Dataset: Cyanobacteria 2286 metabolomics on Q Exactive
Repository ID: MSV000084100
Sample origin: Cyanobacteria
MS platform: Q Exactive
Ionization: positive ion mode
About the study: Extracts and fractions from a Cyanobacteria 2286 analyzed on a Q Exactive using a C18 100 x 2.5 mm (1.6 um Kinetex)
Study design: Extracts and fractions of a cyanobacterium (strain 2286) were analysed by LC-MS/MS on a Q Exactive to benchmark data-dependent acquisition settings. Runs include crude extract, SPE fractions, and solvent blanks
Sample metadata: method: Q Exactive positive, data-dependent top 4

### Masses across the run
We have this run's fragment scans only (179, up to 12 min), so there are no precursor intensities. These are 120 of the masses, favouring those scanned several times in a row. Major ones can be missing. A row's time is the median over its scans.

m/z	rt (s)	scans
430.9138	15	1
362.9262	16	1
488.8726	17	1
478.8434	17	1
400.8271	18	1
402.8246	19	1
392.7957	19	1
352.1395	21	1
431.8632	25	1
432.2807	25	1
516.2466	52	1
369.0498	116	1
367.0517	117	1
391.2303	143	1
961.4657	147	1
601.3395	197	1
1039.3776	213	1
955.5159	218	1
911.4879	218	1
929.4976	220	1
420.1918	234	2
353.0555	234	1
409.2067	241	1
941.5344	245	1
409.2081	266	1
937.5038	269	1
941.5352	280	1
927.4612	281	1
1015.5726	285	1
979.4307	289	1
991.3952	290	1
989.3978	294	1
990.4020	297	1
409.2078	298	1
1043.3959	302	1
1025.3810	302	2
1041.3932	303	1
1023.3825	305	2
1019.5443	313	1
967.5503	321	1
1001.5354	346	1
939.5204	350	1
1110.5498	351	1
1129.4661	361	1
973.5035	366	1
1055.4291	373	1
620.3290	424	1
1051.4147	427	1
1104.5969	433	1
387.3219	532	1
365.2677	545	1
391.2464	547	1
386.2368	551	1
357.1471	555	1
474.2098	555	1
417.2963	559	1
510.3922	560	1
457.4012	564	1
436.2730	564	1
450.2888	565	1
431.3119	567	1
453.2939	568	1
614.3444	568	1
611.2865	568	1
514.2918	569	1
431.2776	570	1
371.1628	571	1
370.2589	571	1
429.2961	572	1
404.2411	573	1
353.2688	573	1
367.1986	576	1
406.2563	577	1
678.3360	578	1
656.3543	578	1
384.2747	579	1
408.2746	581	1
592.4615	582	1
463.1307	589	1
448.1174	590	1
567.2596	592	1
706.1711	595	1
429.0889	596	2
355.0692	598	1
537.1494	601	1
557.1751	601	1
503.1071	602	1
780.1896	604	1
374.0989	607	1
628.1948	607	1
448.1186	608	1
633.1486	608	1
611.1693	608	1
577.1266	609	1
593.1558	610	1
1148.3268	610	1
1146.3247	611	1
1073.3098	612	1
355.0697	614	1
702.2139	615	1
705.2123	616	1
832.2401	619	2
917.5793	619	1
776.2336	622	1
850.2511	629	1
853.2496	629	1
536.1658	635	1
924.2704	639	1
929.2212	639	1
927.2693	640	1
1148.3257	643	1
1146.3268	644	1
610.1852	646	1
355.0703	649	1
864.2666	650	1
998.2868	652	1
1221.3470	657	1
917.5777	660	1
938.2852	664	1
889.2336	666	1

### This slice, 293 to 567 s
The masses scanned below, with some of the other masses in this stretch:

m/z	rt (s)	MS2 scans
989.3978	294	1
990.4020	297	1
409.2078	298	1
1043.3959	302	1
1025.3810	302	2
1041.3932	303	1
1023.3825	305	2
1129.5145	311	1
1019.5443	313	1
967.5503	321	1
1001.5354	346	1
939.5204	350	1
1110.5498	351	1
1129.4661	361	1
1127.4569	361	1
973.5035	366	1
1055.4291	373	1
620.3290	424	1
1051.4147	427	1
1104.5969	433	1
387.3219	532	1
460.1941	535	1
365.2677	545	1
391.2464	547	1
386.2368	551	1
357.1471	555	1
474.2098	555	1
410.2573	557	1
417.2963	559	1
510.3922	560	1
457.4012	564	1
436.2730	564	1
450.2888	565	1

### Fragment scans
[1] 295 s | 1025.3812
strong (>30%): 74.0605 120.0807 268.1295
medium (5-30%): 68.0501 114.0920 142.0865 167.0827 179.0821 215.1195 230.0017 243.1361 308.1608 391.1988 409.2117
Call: By mass alone: 120.0807 C8H10N+, 114.0920 C6H12NO+, 74.0605 C3H8NO+, 68.0501 C4H6N+.

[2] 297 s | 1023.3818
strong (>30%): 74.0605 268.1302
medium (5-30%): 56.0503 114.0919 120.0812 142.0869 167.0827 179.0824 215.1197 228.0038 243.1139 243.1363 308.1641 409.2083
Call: By mass alone: 142.0869 C7H12NO2+, 120.0812 C8H10N+, 114.0919 C6H12NO+, 74.0605 C3H8NO+, 56.0503 C3H6N+.

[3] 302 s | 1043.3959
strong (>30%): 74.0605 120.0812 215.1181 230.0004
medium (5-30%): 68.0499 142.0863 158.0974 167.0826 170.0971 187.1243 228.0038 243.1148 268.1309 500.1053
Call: By mass alone: 170.0971 C12H12N+, 158.0974 C11H12N+, 120.0812 C8H10N+, 74.0605 C3H8NO+, 68.0499 C4H6N+.

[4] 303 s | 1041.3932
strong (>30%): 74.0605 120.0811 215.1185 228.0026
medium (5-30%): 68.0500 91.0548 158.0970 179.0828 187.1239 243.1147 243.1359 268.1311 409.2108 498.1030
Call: By mass alone: 158.0970 C11H12N+, 120.0811 C8H10N+, 91.0548 C7H7+, 74.0605 C3H8NO+, 68.0500 C4H6N+.

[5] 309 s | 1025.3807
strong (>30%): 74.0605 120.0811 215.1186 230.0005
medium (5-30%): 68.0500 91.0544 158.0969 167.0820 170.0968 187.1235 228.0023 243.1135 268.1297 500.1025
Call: By mass alone: 170.0968 C12H12N+, 158.0969 C11H12N+, 120.0811 C8H10N+, 91.0544 C7H7+, 74.0605 C3H8NO+, 68.0500 C4H6N+.

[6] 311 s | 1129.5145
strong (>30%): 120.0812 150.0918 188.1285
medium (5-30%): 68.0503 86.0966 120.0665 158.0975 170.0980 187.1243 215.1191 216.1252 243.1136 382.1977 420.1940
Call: By mass alone: 158.0975 C11H12N+, 120.0812 C8H10N+, 120.0665 C4H10NO3+, 86.0966 C5H12N+, 68.0503 C4H6N+.

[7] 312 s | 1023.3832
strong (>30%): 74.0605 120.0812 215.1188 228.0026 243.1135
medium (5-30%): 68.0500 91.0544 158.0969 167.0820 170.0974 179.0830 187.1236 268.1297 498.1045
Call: By mass alone: 170.0974 C12H12N+, 158.0969 C11H12N+, 120.0812 C8H10N+, 91.0544 C7H7+, 74.0605 C3H8NO+, 68.0500 C4H6N+.

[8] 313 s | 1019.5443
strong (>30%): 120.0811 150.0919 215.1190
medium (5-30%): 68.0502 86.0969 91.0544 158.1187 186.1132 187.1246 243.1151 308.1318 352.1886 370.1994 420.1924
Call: By mass alone: 158.1187 C8H16NO2+, 150.0919 C9H12NO+, 120.0811 C8H10N+, 91.0544 C7H7+, 86.0969 C5H12N+, 68.0502 C4H6N+.

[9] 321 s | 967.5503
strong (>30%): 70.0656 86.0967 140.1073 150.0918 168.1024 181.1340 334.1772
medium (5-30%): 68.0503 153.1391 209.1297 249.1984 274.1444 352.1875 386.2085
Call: By mass alone: 153.1391 C9H17N2+, 150.0918 C9H12NO+, 86.0967 C5H12N+, 70.0656 C4H8N+, 68.0503 C4H6N+.

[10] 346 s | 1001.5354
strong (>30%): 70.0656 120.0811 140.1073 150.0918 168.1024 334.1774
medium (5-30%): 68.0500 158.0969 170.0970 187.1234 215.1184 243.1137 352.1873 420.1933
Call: By mass alone: 170.0970 C12H12N+, 158.0969 C11H12N+, 120.0811 C8H10N+, 70.0656 C4H8N+, 68.0500 C4H6N+.

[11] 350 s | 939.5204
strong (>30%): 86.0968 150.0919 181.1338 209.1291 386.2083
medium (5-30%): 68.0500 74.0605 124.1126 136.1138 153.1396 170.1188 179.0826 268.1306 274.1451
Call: By mass alone: 170.1188 C9H16NO2+, 153.1396 C9H17N2+, 150.0919 C9H12NO+, 124.1126 C8H14N+, 86.0968 C5H12N+, 74.0605 C3H8NO+, 68.0500 C4H6N+.

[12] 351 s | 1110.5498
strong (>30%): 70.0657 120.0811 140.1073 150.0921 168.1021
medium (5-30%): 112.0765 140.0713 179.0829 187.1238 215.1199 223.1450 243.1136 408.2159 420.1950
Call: By mass alone: 150.0921 C9H12NO+, 140.0713 C7H10NO2+, 120.0811 C8H10N+, 112.0765 C6H10NO+, 70.0657 C4H8N+.

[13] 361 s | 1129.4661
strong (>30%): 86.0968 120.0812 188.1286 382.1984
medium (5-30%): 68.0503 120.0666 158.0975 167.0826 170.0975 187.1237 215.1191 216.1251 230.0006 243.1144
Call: By mass alone: 170.0975 C12H12N+, 158.0975 C11H12N+, 120.0812 C8H10N+, 120.0666 C4H10NO3+, 86.0968 C5H12N+, 68.0503 C4H6N+.

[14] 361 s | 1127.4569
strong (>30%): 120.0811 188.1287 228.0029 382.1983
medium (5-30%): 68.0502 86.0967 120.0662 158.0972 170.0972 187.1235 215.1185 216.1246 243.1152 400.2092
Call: By mass alone: 170.0972 C12H12N+, 158.0972 C11H12N+, 120.0811 C8H10N+, 120.0662 C4H10NO3+, 86.0967 C5H12N+, 68.0502 C4H6N+.

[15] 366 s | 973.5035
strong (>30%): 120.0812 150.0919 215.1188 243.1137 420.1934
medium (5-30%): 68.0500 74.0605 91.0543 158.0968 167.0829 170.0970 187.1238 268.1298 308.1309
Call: By mass alone: 170.0970 C12H12N+, 158.0968 C11H12N+, 150.0919 C9H12NO+, 120.0812 C8H10N+, 91.0543 C7H7+, 74.0605 C3H8NO+, 68.0500 C4H6N+.

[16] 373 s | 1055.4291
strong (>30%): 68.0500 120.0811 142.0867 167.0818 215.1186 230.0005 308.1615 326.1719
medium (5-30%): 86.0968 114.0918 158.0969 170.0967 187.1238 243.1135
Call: By mass alone: 170.0967 C12H12N+, 158.0969 C11H12N+, 120.0811 C8H10N+, 86.0968 C5H12N+, 68.0500 C4H6N+.

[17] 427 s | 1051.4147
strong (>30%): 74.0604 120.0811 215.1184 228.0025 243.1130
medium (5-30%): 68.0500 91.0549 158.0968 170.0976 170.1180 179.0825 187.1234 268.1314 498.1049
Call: By mass alone: 170.0976 C12H12N+, 158.0968 C11H12N+, 120.0811 C8H10N+, 91.0549 C7H7+, 74.0604 C3H8NO+, 68.0500 C4H6N+.

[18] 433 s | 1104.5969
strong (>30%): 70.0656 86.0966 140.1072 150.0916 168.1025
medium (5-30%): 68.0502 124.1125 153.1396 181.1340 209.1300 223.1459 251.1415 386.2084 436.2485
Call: Best ion formula, uncertain: C56H82N9O14+.
Fragment ions: 68.0502 C4H6N+; 70.0656 C4H8N+; 86.0966 C5H12N+; 124.1125 C8H14N+; 140.1072 C8H14NO+; 150.0916 C9H12NO+; 153.1396 C9H17N2+; 168.1025 C9H14NO2+; 181.1340 C10H17N2O+; 209.1300 C11H17N2O2+; 223.1459 C12H19N2O2+

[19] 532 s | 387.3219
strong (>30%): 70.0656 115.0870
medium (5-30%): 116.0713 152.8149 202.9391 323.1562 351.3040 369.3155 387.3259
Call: Tentatively 3-hydroxyhexadecanoyl ornithine, CCCCCCCCCCCCCC(O)CC(=O)NC(CCCN)C(=O)O or a related isomer (C21H42N2O4, [M+H]+). Class: Carboxylic acids and derivatives.
Fragment ions: 70.0656 C4H8N+; 115.0870 C5H11N2O+; 116.0713 C5H10NO2+; 387.3259 precursor

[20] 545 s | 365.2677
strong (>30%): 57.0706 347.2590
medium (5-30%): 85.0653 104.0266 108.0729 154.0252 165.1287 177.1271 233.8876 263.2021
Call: Likely formula C22H36O4 ([M+H]+, ion C22H37O4+).
Fragment ions: 57.0706 C4H9+; 85.0653 C5H9O+; 104.0266 C7H4O+•; 165.1287 C11H17O+; 177.1271 C12H17O+; 263.2021 C17H27O2+; 347.2590 C22H35O3+ (H2O lost)
Possible structures for C22H36O4 [M+H]+ (probability): CC(C)CCC(=O)C1(C)C(O)=C(C(=O)CC(C)C)C(=O)C1CCC(C)C (13%); CC(C)CCC1=C(O)C(C)(CCC(C)C)C(=O)C(C(=O)CC(C)C)=C1O (10%); CCC(C)C(=O)C1=C(O)C(CCC(C)C)=C(O)C(C)(CCC(C)C)C1=O (in silico) (4%); none of these (73%)

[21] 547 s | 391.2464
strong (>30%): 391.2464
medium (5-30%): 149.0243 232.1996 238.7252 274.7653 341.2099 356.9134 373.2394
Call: Formula candidates: C23H35O5+ 0.67. Top candidate: [M+H]+ of C23H34O5. Assuming C23H35O5+: fragments: 373.2394 C23H33O4+, 341.2099 C22H29O3+, 149.0243 C8H5O3+.

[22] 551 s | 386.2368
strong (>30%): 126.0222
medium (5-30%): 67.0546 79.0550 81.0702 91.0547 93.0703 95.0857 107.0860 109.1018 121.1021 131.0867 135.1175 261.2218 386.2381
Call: Tentatively the lipid FA 18:3 amide of taurine (C20H35NO4S, [M+H]+).
Fragment ions: 67.0546 C5H7+; 79.0550 C6H7+; 81.0702 C6H9+; 91.0547 C7H7+; 93.0703 C7H9+; 95.0857 C7H11+; 107.0860 C8H11+; 109.1018 C8H13+; 121.1021 C9H13+; 126.0222 C2H8NO3S+; 131.0867 C10H11+; 135.1175 C10H15+; 261.2218 C18H29O+; 386.2381 precursor

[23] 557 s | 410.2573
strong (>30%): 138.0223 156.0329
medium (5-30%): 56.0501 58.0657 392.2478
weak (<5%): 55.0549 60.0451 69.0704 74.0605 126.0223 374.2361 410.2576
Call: Likely formula C19H39NO6S ([M+H]+, ion C19H40NO6S+).
Fragment ions: 56.0501 C3H6N+; 58.0657 C3H8N+; 138.0223 C3H8NO3S+; 156.0329 C3H10NO4S+; 392.2478 C19H38NO5S+ (H2O lost); 410.2576 precursor

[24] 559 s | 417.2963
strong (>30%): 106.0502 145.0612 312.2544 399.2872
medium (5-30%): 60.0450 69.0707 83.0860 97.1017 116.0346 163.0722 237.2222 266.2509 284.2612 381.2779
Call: Likely formula C21H40N2O6 ([M+H]+, ion C21H41N2O6+).
Fragment ions: 60.0450 C2H6NO+; 69.0707 C5H9+; 83.0860 C6H11+; 97.1017 C7H13+; 106.0502 C3H8NO3+; 116.0346 C4H6NO3+; 145.0612 C5H9N2O3+; 163.0722 C5H11N2O4+; 237.2222 C16H29O+; 312.2544 C18H34NO3+; 381.2779 C21H37N2O4+ (2 H2O lost); 399.2872 C21H39N2O5+ (H2O lost)
Possible structures for C21H40N2O6 [M+H]+ (probability): CCCCCCCCCCCCCC(O)CC(=O)NCC(=O)NC(CO)C(=O)O (in silico) (15%); CC(C)CCCCCCCCCCC(O)CC(=O)NCC(=O)NC(CO)C(=O)O (in silico) (6%); none of these (79%)

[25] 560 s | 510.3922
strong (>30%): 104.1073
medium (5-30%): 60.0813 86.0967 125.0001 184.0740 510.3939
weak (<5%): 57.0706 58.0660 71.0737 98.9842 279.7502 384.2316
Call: Likely formula C26H56NO6P ([M+H]+, ion C26H57NO6P+).
Fragment ions: 60.0813 C3H10N+; 86.0967 C5H12N+; 104.1073 C5H14NO+; 125.0001 C2H6O4P+; 184.0740 C5H15NO4P+; 510.3939 precursor

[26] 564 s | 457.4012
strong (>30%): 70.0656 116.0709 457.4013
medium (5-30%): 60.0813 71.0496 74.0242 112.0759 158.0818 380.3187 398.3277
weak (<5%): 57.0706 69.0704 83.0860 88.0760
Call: Mass differences fit C3H9N to 398.3277. Formula candidates: C26H53N2O4+ 0.56. Top candidate: [M+H]+ of C26H52N2O4. Assuming C26H53N2O4+: peaks explained: 398.3277 C23H44NO4+, 380.3187 C23H42NO3+, 158.0818 C7H12NO3+, 116.0709 C5H10NO2+, 112.0759 C6H10NO+, 88.0760 C4H10NO+, 83.0860 C6H11+, 74.0242 C2H4NO2+, 71.0496 C4H7O+, 70.0656 C4H8N+, 69.0704 C5H9+, 60.0813 C3H10N+, 57.0706 C4H9+.

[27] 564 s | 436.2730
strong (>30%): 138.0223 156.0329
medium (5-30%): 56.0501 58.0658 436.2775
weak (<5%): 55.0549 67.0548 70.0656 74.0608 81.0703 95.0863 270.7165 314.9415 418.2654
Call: Best ion formula, uncertain: C21H42NO6S+.
Fragment ions: 56.0501 C3H6N+; 58.0658 C3H8N+; 95.0863 C7H11+; 138.0223 C3H8NO3S+; 156.0329 C3H10NO4S+; 418.2654 C21H40NO5S+ (H2O lost); 436.2775 precursor

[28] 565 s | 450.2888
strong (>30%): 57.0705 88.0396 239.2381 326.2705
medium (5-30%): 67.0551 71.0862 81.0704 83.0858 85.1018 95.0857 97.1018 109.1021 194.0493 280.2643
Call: Likely formula C22H43NO6S ([M+H]+, ion C22H44NO6S+). Class: Carboxylic acids and derivatives.
Fragment ions: 57.0705 C4H9+; 67.0551 C5H7+; 71.0862 C5H11+; 81.0704 C6H9+; 83.0858 C6H11+; 85.1018 C6H13+; 88.0396 C3H6NO2+; 95.0857 C7H11+; 97.1018 C7H13+; 109.1021 C8H13+; 194.0493 C6H12NO4S+; 239.2381 C16H31O+; 280.2643 C18H34NO+; 326.2705 C19H36NO3+

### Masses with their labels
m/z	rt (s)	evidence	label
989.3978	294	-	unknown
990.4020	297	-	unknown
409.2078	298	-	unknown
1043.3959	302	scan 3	unknown
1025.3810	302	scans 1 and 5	unknown
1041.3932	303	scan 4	unknown
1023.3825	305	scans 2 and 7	unknown
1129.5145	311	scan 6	unknown
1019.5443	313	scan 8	unknown
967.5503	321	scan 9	unknown
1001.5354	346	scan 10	unknown
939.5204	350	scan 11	unknown
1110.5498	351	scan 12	unknown
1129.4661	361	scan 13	unknown
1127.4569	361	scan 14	unknown
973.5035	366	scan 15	unknown
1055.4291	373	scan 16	unknown
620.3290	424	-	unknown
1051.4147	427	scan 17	unknown
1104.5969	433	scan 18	tentatively C56H82N9O14+
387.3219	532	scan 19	tentatively 3-hydroxyhexadecanoyl ornithine or an isomer, C21H42N2O4 [M+H]+
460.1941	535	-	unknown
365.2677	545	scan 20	probably C22H36O4 [M+H]+
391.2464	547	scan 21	unknown
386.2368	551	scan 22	tentatively FA 18:3 amide of taurine, C20H35NO4S [M+H]+
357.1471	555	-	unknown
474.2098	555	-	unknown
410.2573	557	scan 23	probably C19H39NO6S [M+H]+
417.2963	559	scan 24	probably C21H40N2O6 [M+H]+
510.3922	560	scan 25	probably C26H56NO6P [M+H]+
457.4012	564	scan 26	unknown
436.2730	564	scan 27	tentatively C21H42NO6S+
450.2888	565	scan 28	probably C22H43NO6S [M+H]+